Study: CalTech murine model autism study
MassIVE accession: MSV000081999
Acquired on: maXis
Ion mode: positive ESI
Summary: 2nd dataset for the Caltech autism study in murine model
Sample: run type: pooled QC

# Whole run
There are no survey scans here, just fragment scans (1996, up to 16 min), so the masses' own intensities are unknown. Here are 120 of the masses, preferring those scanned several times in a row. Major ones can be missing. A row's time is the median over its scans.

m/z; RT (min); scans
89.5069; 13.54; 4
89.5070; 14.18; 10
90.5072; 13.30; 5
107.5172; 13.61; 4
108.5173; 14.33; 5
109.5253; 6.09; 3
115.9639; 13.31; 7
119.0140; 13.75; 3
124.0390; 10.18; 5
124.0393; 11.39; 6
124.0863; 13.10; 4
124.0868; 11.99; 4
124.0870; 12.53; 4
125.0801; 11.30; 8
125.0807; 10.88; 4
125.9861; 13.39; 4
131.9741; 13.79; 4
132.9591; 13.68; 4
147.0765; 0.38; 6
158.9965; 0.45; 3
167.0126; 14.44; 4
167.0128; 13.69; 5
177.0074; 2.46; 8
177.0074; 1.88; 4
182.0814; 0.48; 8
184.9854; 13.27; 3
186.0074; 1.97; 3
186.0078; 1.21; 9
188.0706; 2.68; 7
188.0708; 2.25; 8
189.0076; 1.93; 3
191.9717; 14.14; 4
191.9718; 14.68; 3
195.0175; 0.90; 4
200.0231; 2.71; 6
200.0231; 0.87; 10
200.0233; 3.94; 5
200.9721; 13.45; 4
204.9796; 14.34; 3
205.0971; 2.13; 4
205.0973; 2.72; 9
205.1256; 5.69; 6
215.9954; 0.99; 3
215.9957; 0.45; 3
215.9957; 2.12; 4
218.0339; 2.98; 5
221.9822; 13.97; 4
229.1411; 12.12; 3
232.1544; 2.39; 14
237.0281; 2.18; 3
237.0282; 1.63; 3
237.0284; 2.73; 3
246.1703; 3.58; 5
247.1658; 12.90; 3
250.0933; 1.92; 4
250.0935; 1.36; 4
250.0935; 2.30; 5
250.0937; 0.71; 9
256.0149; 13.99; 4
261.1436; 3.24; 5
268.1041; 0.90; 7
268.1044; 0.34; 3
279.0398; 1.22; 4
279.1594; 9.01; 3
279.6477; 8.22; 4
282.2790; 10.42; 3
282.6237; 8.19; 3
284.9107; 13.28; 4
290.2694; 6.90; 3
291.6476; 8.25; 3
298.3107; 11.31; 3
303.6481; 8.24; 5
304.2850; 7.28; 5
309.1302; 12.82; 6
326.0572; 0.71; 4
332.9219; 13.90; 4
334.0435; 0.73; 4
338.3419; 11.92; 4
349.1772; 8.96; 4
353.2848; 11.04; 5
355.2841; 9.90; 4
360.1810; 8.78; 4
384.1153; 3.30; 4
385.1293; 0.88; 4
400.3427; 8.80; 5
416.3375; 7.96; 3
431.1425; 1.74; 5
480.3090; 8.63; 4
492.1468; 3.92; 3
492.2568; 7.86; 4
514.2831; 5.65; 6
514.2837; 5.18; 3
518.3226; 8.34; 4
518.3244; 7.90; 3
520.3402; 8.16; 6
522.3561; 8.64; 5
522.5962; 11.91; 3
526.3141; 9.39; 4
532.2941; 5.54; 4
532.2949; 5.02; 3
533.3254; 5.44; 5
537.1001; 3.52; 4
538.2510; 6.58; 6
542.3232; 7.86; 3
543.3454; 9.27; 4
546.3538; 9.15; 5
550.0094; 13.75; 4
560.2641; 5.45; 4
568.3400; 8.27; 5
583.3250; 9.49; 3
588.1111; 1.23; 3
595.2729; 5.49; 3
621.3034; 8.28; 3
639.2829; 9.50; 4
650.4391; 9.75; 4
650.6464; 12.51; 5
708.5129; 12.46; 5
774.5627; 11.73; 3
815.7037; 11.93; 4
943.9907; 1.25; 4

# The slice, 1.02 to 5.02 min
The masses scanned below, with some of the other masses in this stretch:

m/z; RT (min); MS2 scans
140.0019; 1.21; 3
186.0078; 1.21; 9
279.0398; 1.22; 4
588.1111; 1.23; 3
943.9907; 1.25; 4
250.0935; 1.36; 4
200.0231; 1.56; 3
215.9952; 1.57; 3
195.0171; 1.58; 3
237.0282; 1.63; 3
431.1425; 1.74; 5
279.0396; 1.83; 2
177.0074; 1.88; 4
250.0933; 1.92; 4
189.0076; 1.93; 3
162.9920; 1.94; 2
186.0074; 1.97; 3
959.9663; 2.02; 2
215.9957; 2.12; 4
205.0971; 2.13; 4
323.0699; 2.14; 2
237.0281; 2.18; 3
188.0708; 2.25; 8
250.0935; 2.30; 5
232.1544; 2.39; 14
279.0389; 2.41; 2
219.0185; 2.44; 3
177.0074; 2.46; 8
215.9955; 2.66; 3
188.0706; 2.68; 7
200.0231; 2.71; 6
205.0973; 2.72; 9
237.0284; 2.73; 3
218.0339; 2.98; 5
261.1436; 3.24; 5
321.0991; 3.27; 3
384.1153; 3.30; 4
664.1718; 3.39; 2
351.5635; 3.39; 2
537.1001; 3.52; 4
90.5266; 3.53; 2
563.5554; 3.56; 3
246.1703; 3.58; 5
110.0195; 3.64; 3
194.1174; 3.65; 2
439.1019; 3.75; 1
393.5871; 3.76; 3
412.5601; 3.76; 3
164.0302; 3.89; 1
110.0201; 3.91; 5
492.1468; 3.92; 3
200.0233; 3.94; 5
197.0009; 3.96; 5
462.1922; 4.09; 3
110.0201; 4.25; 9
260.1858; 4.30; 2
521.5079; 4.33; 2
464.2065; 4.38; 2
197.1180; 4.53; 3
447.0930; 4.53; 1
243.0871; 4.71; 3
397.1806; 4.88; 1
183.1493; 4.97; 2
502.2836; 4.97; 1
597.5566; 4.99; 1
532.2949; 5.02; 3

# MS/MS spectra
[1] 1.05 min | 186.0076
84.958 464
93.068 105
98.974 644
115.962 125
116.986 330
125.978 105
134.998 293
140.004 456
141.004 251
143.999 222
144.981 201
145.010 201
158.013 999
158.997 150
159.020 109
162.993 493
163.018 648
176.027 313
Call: Reads as calcium adduct ion (CaC6H7N2ONa+). This scan alone may not settle the call.

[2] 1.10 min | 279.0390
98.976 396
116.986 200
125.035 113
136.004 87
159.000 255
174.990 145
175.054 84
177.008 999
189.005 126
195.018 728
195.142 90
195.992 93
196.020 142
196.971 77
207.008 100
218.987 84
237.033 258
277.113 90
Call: Losses from the precursor: C6H10O5 to 116.986, C6H12O6 to 98.976. No formula scored well. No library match.

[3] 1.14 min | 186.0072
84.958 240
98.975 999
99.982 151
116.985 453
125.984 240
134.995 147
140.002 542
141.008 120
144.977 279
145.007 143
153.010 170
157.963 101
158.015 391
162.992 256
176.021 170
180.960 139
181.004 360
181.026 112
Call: Reads as calcium adduct ion (CaC6H7N2ONa+).

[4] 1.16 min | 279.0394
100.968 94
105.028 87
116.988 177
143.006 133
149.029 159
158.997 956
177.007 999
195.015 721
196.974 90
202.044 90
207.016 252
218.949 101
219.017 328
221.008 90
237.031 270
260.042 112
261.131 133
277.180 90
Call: Losses from the precursor: C2H4O2 to 219.017, C6H10O5 to 116.988. No formula scored well. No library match.

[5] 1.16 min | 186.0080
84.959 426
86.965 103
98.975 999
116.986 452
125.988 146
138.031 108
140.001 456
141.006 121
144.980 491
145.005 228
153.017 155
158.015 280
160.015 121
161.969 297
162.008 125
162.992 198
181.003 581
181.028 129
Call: Reads as calcium adduct ion (CaC6H7N2ONa+).

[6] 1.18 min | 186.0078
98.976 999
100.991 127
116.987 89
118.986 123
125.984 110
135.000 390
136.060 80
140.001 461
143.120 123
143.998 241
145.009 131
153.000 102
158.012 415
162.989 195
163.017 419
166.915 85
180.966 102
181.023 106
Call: Reads as calcium adduct ion (CaC6H7N2ONa+).

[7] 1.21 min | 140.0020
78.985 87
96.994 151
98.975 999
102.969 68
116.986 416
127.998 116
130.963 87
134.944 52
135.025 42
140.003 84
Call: Reads as inorganic or metal-containing ion.

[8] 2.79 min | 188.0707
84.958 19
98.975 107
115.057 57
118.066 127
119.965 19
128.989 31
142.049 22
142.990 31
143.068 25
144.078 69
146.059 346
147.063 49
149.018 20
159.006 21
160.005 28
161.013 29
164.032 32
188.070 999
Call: Composition C11H10NO2+; not identified further.
Peak formulas, by exact mass: m/z 188.070 C11H10NO2+ (precursor); m/z 146.059 C9H8NO+ (C2H2O lost); m/z 118.066 C8H8N+ (C3H2O2 lost)

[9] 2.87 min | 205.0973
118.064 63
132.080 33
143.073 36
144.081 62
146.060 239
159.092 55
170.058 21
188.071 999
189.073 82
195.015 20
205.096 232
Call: Neutral formula C11H12N2O2 ([M+H]+); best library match Tryptophan, SMILES NC(Cc1c[nH]c2ccccc12)C(=O)O. Alternative with the same formula: O=C(O)CNCc1c[nH]c2ccccc12.
Peak formulas, by exact mass: m/z 205.096 C11H13N2O2+ (precursor); m/z 188.071 C11H10NO2+ (NH3 lost); m/z 170.058 C11H8NO+ (H2O + NH3 lost); m/z 159.092 C10H11N2+ (CH2O2 lost); m/z 146.060 C9H8NO+ (C2H5NO lost); m/z 144.081 C10H10N+ (CH3NO2 lost); m/z 132.080 C9H10N+ (C2H3NO2 lost); m/z 118.064 C8H8N+ (C3H5NO2 lost)

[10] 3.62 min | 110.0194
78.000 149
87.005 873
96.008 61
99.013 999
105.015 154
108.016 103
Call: Reads as inorganic or metal-containing ion.

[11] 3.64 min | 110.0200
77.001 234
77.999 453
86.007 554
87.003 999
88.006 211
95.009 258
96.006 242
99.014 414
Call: Reads as inorganic or metal-containing ion. This scan alone may not settle the call.

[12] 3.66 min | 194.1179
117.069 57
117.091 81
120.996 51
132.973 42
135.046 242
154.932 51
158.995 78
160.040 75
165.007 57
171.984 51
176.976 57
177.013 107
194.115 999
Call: Best ion formula, uncertain: C11H16NO2+.

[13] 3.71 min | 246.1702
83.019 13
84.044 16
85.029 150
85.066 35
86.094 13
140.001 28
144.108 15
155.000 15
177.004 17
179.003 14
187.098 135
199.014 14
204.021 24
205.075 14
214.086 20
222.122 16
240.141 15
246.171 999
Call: Composition C12H24NO4+; not identified further.

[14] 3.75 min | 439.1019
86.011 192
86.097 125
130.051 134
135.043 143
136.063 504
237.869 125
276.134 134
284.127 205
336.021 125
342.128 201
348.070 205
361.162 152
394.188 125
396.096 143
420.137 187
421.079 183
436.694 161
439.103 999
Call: Losses from the precursor: HNCO to 396.096. No formula scored well. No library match.

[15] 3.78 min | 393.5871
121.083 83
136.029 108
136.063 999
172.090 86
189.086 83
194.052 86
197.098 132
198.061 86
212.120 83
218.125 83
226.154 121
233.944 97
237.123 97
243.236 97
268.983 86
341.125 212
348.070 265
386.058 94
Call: No formula scored well. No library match.

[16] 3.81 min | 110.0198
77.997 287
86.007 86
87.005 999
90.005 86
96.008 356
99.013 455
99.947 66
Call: Reads as inorganic or metal-containing ion. This scan alone may not settle the call.

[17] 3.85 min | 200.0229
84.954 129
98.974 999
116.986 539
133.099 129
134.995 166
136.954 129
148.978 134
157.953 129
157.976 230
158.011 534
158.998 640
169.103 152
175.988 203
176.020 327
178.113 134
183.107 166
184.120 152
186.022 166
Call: Reads as calcium adduct ion (CaC6H10NO4+). This scan alone may not settle the call.

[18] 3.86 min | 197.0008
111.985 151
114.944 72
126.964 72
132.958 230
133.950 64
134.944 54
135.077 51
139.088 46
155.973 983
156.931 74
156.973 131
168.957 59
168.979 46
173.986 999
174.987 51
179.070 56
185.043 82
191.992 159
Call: Reads as inorganic or metal-containing ion.

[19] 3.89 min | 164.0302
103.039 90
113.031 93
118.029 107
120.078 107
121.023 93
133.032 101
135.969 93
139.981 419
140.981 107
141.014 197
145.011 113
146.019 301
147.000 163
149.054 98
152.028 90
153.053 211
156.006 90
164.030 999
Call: Losses from the precursor: H2O to 146.019, HNCO to 121.023. No formula scored well. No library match.

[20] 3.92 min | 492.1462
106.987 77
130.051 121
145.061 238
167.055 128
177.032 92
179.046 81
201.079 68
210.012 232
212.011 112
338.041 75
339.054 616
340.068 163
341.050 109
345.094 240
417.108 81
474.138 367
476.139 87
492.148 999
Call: Losses from the precursor: H2O to 474.138. Ranked ion formulas (unconfirmed): C14H32NNaO14P+ 0.09. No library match.

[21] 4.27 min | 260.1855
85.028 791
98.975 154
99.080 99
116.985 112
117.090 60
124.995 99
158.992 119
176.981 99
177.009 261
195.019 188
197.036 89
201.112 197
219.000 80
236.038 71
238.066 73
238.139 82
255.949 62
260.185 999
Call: Composition C13H26NO4+; not identified further.

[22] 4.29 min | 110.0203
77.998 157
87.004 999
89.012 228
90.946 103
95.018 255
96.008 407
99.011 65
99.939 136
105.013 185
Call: Reads as inorganic or metal-containing ion. This scan alone may not settle the call.

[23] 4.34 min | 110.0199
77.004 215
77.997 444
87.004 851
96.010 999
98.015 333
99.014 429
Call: Reads as inorganic or metal-containing ion. This scan alone may not settle the call.

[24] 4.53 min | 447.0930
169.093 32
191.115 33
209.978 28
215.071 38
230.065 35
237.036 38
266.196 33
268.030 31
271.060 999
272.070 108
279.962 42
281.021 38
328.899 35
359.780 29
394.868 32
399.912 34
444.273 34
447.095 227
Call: Composition C21H19O11+; not identified further. Class: Flavonoids.
Peak formulas, by exact mass: m/z 447.095 C21H19O11+ (precursor); m/z 271.060 C15H11O5+

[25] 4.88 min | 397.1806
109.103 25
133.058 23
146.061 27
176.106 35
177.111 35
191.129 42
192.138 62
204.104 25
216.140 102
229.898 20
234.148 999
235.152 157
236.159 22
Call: Best ion formula, uncertain: C19H29N2O5S+. Class: Carboxylic acids and derivatives.
Peak formulas, by exact mass: m/z 234.148 C14H20NO2+; m/z 216.140 C11H22NOS+; m/z 192.138 C12H18NO+

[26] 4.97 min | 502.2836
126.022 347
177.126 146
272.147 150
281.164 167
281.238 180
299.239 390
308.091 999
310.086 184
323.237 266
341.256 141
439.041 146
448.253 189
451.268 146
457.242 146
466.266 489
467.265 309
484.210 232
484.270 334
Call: Best ion formula, uncertain: C25H44NO7S+.
Peak formulas, by exact mass: m/z 484.270 C25H42NO6S+ (H2O lost); m/z 448.253 C25H38NO4S+ (3 H2O lost); m/z 323.237 C23H31O+; m/z 299.239 C18H35OS+; m/z 177.126 C12H17O+; m/z 126.022 C2H8NO3S+

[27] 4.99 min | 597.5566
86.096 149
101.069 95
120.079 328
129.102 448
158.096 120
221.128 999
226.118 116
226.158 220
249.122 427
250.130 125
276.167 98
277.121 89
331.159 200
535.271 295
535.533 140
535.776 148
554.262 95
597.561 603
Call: Ranked ion formulas (unconfirmed): C36H73N2O4+ 0.28. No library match.

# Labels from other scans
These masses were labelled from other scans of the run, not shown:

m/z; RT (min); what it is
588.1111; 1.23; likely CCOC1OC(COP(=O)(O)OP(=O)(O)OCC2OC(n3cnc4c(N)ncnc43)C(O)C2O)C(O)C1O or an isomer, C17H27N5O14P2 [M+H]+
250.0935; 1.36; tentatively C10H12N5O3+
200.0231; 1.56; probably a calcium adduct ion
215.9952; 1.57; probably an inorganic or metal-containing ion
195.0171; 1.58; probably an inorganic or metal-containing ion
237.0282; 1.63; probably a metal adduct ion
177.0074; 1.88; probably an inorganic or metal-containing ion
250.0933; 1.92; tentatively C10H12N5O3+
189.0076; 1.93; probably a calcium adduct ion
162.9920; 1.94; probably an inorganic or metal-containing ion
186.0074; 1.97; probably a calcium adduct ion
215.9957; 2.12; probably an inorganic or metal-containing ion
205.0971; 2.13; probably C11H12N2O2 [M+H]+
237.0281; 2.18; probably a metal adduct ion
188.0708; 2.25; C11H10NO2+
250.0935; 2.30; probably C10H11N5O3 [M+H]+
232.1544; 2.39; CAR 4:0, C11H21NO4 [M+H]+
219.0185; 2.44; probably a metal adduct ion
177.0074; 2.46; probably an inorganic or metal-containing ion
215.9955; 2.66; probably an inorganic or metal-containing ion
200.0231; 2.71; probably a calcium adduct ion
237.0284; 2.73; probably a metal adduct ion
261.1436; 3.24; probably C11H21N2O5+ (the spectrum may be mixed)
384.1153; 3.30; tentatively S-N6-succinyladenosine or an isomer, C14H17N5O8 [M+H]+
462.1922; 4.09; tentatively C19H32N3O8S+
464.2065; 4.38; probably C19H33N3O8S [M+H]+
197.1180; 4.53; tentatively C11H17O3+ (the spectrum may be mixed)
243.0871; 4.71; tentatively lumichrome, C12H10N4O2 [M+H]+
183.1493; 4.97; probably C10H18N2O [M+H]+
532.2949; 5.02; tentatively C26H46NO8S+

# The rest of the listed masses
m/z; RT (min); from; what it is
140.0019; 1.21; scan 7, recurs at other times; probably an inorganic or metal-containing ion (perhaps background, or a peak's tail)
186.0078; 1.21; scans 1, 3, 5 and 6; probably a calcium adduct ion
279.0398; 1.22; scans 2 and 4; unknown
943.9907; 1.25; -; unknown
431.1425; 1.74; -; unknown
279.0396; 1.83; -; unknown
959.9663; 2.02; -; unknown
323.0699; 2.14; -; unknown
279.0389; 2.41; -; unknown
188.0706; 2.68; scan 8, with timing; probably [M+H-NH3]+ of the molecule that gives 205.0973 (putatively Tryptophan or an isomer)
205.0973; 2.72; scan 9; putatively Tryptophan or an isomer, C11H12N2O2 [M+H]+
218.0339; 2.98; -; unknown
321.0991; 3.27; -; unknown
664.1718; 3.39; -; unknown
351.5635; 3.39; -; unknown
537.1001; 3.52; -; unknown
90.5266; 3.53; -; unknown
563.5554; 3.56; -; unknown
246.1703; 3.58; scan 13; probably C12H24NO4+
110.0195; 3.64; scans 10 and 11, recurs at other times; probably an inorganic or metal-containing ion (perhaps background, or a peak's tail)
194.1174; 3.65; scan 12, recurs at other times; tentatively C11H16NO2+ (perhaps background, or a peak's tail)
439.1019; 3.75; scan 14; unknown
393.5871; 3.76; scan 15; unknown
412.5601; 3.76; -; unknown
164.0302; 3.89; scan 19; unknown
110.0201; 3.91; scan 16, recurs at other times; probably an inorganic or metal-containing ion (perhaps background, or a peak's tail)
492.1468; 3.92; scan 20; unknown
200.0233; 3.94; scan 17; probably a calcium adduct ion
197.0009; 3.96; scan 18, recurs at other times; probably an inorganic or metal-containing ion (perhaps background, or a peak's tail)
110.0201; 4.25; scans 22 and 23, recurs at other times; probably an inorganic or metal-containing ion (perhaps background, or a peak's tail)
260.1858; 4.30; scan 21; probably C13H26NO4+
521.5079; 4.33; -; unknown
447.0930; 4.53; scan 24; C21H19O11+
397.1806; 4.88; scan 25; tentatively C19H29N2O5S+
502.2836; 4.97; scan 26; tentatively C25H44NO7S+
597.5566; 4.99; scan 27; unknown

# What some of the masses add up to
- At 2.72 min, 2 masses probably come from one molecule, putatively Tryptophan or an isomer (C11H12N2O2): 205.0973 [M+H]+ and 188.0706 [M+H-NH3]+.